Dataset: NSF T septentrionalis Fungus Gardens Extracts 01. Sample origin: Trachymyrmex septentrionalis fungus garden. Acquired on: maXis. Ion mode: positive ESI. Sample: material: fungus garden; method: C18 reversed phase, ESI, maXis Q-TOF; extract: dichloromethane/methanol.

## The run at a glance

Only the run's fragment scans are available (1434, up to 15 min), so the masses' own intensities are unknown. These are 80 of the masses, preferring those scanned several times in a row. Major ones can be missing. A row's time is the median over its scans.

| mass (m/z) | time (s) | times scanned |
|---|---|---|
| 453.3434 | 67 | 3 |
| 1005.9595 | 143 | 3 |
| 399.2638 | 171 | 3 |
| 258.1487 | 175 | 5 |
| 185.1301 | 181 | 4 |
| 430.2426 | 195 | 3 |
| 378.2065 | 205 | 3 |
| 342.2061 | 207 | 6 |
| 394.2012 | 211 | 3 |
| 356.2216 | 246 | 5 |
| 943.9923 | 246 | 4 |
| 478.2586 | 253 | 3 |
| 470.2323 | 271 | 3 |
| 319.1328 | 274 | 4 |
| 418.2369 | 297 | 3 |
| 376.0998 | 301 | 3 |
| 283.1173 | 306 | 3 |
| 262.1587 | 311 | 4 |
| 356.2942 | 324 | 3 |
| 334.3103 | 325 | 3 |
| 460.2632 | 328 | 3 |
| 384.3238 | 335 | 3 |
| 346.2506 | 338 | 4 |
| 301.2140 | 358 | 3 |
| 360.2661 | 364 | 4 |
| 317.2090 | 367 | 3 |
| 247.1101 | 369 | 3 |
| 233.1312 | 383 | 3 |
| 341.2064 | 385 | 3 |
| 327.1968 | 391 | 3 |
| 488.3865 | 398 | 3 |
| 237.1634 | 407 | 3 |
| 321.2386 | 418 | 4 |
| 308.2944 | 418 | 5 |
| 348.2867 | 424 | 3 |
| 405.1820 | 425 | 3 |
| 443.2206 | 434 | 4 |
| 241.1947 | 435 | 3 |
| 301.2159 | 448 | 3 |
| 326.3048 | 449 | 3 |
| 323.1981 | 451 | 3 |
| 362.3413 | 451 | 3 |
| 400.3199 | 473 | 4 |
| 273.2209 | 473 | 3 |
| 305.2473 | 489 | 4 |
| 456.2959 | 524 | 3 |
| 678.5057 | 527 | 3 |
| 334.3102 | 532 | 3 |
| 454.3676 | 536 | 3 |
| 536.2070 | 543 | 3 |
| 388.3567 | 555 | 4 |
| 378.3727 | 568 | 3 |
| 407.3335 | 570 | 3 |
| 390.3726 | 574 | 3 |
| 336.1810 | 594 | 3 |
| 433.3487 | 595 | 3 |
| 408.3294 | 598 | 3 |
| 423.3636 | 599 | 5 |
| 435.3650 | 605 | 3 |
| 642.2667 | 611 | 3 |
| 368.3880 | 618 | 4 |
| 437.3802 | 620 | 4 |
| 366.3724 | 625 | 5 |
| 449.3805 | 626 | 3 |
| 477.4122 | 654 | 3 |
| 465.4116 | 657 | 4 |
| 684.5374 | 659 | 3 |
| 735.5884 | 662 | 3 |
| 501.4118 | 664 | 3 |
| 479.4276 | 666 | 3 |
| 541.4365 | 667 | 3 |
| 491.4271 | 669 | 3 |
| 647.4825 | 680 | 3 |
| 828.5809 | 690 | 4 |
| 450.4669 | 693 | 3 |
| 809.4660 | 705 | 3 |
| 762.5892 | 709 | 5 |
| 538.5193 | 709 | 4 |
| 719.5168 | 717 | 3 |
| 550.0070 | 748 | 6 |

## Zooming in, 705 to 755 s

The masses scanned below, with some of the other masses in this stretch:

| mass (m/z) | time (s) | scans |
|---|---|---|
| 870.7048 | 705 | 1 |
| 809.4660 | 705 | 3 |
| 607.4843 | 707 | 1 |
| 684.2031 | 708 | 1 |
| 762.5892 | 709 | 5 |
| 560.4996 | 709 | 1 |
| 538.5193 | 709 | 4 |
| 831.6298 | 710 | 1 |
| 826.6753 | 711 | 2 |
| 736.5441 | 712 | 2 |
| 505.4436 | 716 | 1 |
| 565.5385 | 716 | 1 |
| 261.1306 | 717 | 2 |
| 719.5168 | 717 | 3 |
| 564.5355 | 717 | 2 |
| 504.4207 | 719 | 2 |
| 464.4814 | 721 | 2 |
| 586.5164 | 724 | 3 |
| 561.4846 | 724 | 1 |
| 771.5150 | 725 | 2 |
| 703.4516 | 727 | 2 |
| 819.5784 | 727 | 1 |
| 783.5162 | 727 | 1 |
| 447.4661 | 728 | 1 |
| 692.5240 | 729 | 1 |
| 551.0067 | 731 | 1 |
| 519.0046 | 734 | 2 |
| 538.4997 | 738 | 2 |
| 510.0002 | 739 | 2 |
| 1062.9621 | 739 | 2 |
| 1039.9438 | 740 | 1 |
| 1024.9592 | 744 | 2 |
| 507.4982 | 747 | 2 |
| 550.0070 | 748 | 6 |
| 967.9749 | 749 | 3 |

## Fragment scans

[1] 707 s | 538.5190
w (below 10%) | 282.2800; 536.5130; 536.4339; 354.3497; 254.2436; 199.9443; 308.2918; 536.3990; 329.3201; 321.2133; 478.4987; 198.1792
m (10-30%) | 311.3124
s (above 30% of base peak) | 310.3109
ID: The ion is C34H68NO3+. Confidence 0.93.
Peak formulas, by exact mass:
282.2800 C18H36NO+
310.3109 C20H40NO+

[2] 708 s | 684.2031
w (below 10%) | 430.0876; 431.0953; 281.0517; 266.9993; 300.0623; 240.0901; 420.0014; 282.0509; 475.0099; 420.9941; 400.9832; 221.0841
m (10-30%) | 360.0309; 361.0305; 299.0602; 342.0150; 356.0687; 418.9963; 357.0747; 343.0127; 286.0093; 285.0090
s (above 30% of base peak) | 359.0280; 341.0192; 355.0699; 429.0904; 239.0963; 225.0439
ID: Likely siloxane background ion. Confidence 0.95.

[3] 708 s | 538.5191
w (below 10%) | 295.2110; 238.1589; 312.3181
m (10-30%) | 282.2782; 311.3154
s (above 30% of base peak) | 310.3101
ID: A weak lead: Cer 34:1;O2, C34H67NO3, [M+H]+. A better scan would help confirm this. Confidence 0.56.
Peak formulas, by exact mass:
282.2782 C18H36NO+
310.3101 C20H40NO+

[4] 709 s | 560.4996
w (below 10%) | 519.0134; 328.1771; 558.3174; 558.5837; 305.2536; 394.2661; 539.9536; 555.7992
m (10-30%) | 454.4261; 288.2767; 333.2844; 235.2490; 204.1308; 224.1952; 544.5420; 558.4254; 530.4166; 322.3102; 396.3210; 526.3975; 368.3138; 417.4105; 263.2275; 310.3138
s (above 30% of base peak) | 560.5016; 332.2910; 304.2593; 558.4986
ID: Comes out with scan 3, and together they fit one molecule, C34H67NO3, as [M+H]+ there and [M+Na]+ here. The ion is then C34H67NNaO3+.
Peak formulas, by exact mass:
304.2593 C18H35NNaO+
322.3102 C21H40NO+
332.2910 C20H39NNaO+
417.4105 C29H53O+
454.4261 C28H56NO3+
560.5016 C34H67NNaO3+ (precursor)

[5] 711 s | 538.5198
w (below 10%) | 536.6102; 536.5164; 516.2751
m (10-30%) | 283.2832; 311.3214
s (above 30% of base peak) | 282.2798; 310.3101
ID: Likely formula C34H67NO3 ([M+H]+, ion C34H68NO3+). Confidence 0.93.
Peak formulas, by exact mass:
282.2798 C18H36NO+
310.3101 C20H40NO+

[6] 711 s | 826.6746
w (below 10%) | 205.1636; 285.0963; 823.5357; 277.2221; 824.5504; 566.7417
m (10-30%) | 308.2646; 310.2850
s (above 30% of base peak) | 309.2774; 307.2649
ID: Ion formula probably C48H92NO9+. Another ion of the same compound would help confirm this. Confidence 0.56.
Peak formulas, by exact mass:
309.2774 C20H37O2+

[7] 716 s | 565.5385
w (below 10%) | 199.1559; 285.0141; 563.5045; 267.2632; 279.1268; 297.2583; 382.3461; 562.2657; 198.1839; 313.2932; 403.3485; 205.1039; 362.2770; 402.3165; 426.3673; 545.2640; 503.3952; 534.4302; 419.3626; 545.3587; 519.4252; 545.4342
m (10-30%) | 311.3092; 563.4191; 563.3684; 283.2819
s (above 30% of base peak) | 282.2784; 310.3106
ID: Ion formula probably C36H70NO3+. The selected precursor is its M+1 isotope peak. Confidence 0.68.

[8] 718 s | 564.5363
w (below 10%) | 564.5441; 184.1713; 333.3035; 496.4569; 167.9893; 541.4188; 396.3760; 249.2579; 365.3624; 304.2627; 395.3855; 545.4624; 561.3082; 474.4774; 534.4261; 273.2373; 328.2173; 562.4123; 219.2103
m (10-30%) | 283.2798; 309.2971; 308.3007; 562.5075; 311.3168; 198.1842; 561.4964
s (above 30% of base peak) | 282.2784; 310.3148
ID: The ion is C36H70NO3+. A better scan would help confirm this.

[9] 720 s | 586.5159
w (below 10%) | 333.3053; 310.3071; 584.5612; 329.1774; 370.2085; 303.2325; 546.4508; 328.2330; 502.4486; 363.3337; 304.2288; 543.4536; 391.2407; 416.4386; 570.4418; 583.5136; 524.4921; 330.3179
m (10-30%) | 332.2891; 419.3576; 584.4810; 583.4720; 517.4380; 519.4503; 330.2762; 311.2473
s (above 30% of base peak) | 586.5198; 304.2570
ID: The ion is C36H69NNaO3+. Another ion of the same compound would help confirm this.

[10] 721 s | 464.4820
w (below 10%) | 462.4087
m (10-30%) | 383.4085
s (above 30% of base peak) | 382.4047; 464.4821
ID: Likely formula C31H61NO ([M+H]+, ion C31H62NO+). Confidence 0.71.
Structure candidates for C31H61NO [M+H]+, most likely first:
CCCCCCCCCCCCCCCCCCCCCCCCC(=O)NC1CCCCC1 (in silico) (10%)
other (90%)
Peak formulas, by exact mass:
382.4047 C25H52NO+ loss of C6H10
464.4821 C31H62NO+ (precursor)

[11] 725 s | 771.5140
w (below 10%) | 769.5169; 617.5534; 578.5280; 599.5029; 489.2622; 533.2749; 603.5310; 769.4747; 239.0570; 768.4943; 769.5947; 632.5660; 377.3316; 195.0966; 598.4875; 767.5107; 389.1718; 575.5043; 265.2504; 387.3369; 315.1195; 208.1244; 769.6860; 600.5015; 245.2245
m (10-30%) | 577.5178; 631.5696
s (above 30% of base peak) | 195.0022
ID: Ion formula probably C40H77NaO10P+.
Peak formulas, by exact mass:
195.0022 C3H9NaO6P+
489.2622 C24H42O8P+
603.5310 C37H72NaO4+

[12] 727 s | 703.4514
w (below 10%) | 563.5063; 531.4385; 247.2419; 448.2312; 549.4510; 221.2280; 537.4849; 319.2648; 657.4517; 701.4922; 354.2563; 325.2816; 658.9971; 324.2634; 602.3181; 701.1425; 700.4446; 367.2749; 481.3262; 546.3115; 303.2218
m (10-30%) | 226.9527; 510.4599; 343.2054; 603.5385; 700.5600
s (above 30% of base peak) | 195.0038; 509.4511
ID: Ion formula probably C35H69NaO10P+.

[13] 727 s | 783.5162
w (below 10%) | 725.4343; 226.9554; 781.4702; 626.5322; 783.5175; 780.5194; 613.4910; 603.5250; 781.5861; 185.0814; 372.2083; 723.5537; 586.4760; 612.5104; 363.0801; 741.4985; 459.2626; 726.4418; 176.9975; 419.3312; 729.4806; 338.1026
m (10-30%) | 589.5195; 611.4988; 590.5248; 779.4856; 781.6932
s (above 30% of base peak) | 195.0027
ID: Ion formula probably C41H77NaO10P+.
Peak formulas, by exact mass:
185.0814 C9H13O4+
195.0027 C3H9NaO6P+
226.9554 C2H5NaO9P+
419.3312 C30H43O+
589.5195 C38H69O4+
613.4910 C34H71NaO5P+
725.4343 C37H67NaO10P+ loss of C4H10
783.5175 C41H77NaO10P+ (precursor)

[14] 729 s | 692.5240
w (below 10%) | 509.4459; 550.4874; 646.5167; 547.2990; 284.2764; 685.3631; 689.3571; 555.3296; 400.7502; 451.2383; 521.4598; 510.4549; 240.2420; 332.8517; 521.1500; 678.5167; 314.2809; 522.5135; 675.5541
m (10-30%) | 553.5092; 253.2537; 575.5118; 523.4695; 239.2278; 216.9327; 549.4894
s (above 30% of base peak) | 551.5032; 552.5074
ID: [M+H]+ of PE 32:0, C37H74NO8P (rule-based lipid annotation).
Peak formulas, by exact mass:
523.4695 C33H63O4+
549.4894 C35H65O4+
551.5032 C35H67O4+
646.5167 C36H73NO6P+ loss of CH2O2

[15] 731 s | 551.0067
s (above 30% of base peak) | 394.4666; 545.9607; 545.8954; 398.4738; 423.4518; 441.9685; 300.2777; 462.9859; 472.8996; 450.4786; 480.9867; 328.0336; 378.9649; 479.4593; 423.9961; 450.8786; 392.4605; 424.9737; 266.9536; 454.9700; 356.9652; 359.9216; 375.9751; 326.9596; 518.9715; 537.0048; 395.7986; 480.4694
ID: Likely inorganic or metal-containing ion. Confidence 0.65.

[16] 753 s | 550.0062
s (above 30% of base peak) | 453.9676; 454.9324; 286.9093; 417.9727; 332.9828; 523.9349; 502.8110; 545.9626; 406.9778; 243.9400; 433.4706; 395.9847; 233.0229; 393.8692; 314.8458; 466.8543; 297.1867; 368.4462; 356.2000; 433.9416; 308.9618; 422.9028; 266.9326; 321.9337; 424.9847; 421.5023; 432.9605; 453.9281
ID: Likely inorganic or metal-containing ion. Confidence 0.65.

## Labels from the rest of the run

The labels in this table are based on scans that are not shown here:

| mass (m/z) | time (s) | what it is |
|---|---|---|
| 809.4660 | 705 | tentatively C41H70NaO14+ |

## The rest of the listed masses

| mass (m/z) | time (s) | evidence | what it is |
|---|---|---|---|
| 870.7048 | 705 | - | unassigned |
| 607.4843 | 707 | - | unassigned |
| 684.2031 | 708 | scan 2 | probably a siloxane background ion |
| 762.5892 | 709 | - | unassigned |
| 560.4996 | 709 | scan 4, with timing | probably [M+Na]+ of the molecule that gives 538.5193 (tentatively Cer 34:1;O2) |
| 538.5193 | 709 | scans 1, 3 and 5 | tentatively Cer 34:1;O2, C34H67NO3 [M+H]+ |
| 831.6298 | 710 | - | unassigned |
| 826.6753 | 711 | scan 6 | tentatively C48H92NO9+ |
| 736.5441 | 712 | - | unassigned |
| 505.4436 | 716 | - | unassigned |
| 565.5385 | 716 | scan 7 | perhaps an isotope peak of C36H70NO3+ |
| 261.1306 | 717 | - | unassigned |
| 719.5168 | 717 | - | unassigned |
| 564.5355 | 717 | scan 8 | probably C36H70NO3+ |
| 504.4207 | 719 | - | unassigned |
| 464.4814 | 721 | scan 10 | probably C31H61NO [M+H]+ |
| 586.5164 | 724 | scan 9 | probably C36H69NNaO3+ |
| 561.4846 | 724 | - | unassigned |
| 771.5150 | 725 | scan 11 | tentatively C40H77NaO10P+ |
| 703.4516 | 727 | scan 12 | tentatively C35H69NaO10P+ |
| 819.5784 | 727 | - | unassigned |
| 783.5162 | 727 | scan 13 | tentatively C41H77NaO10P+ |
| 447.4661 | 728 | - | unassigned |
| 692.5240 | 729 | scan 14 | PE 32:0, C37H74NO8P [M+H]+ |
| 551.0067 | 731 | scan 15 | probably an inorganic or metal-containing ion |
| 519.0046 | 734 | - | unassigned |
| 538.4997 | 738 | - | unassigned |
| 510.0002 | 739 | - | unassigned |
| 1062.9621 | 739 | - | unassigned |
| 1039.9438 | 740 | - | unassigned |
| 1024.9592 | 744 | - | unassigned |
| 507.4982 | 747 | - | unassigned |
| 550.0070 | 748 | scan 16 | probably an inorganic or metal-containing ion |
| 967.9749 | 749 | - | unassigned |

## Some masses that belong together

- At 709 s, 2 masses probably come from one molecule, tentatively Cer 34:1;O2 (C34H67NO3): 538.5193 [M+H]+ and 560.4996 [M+Na]+.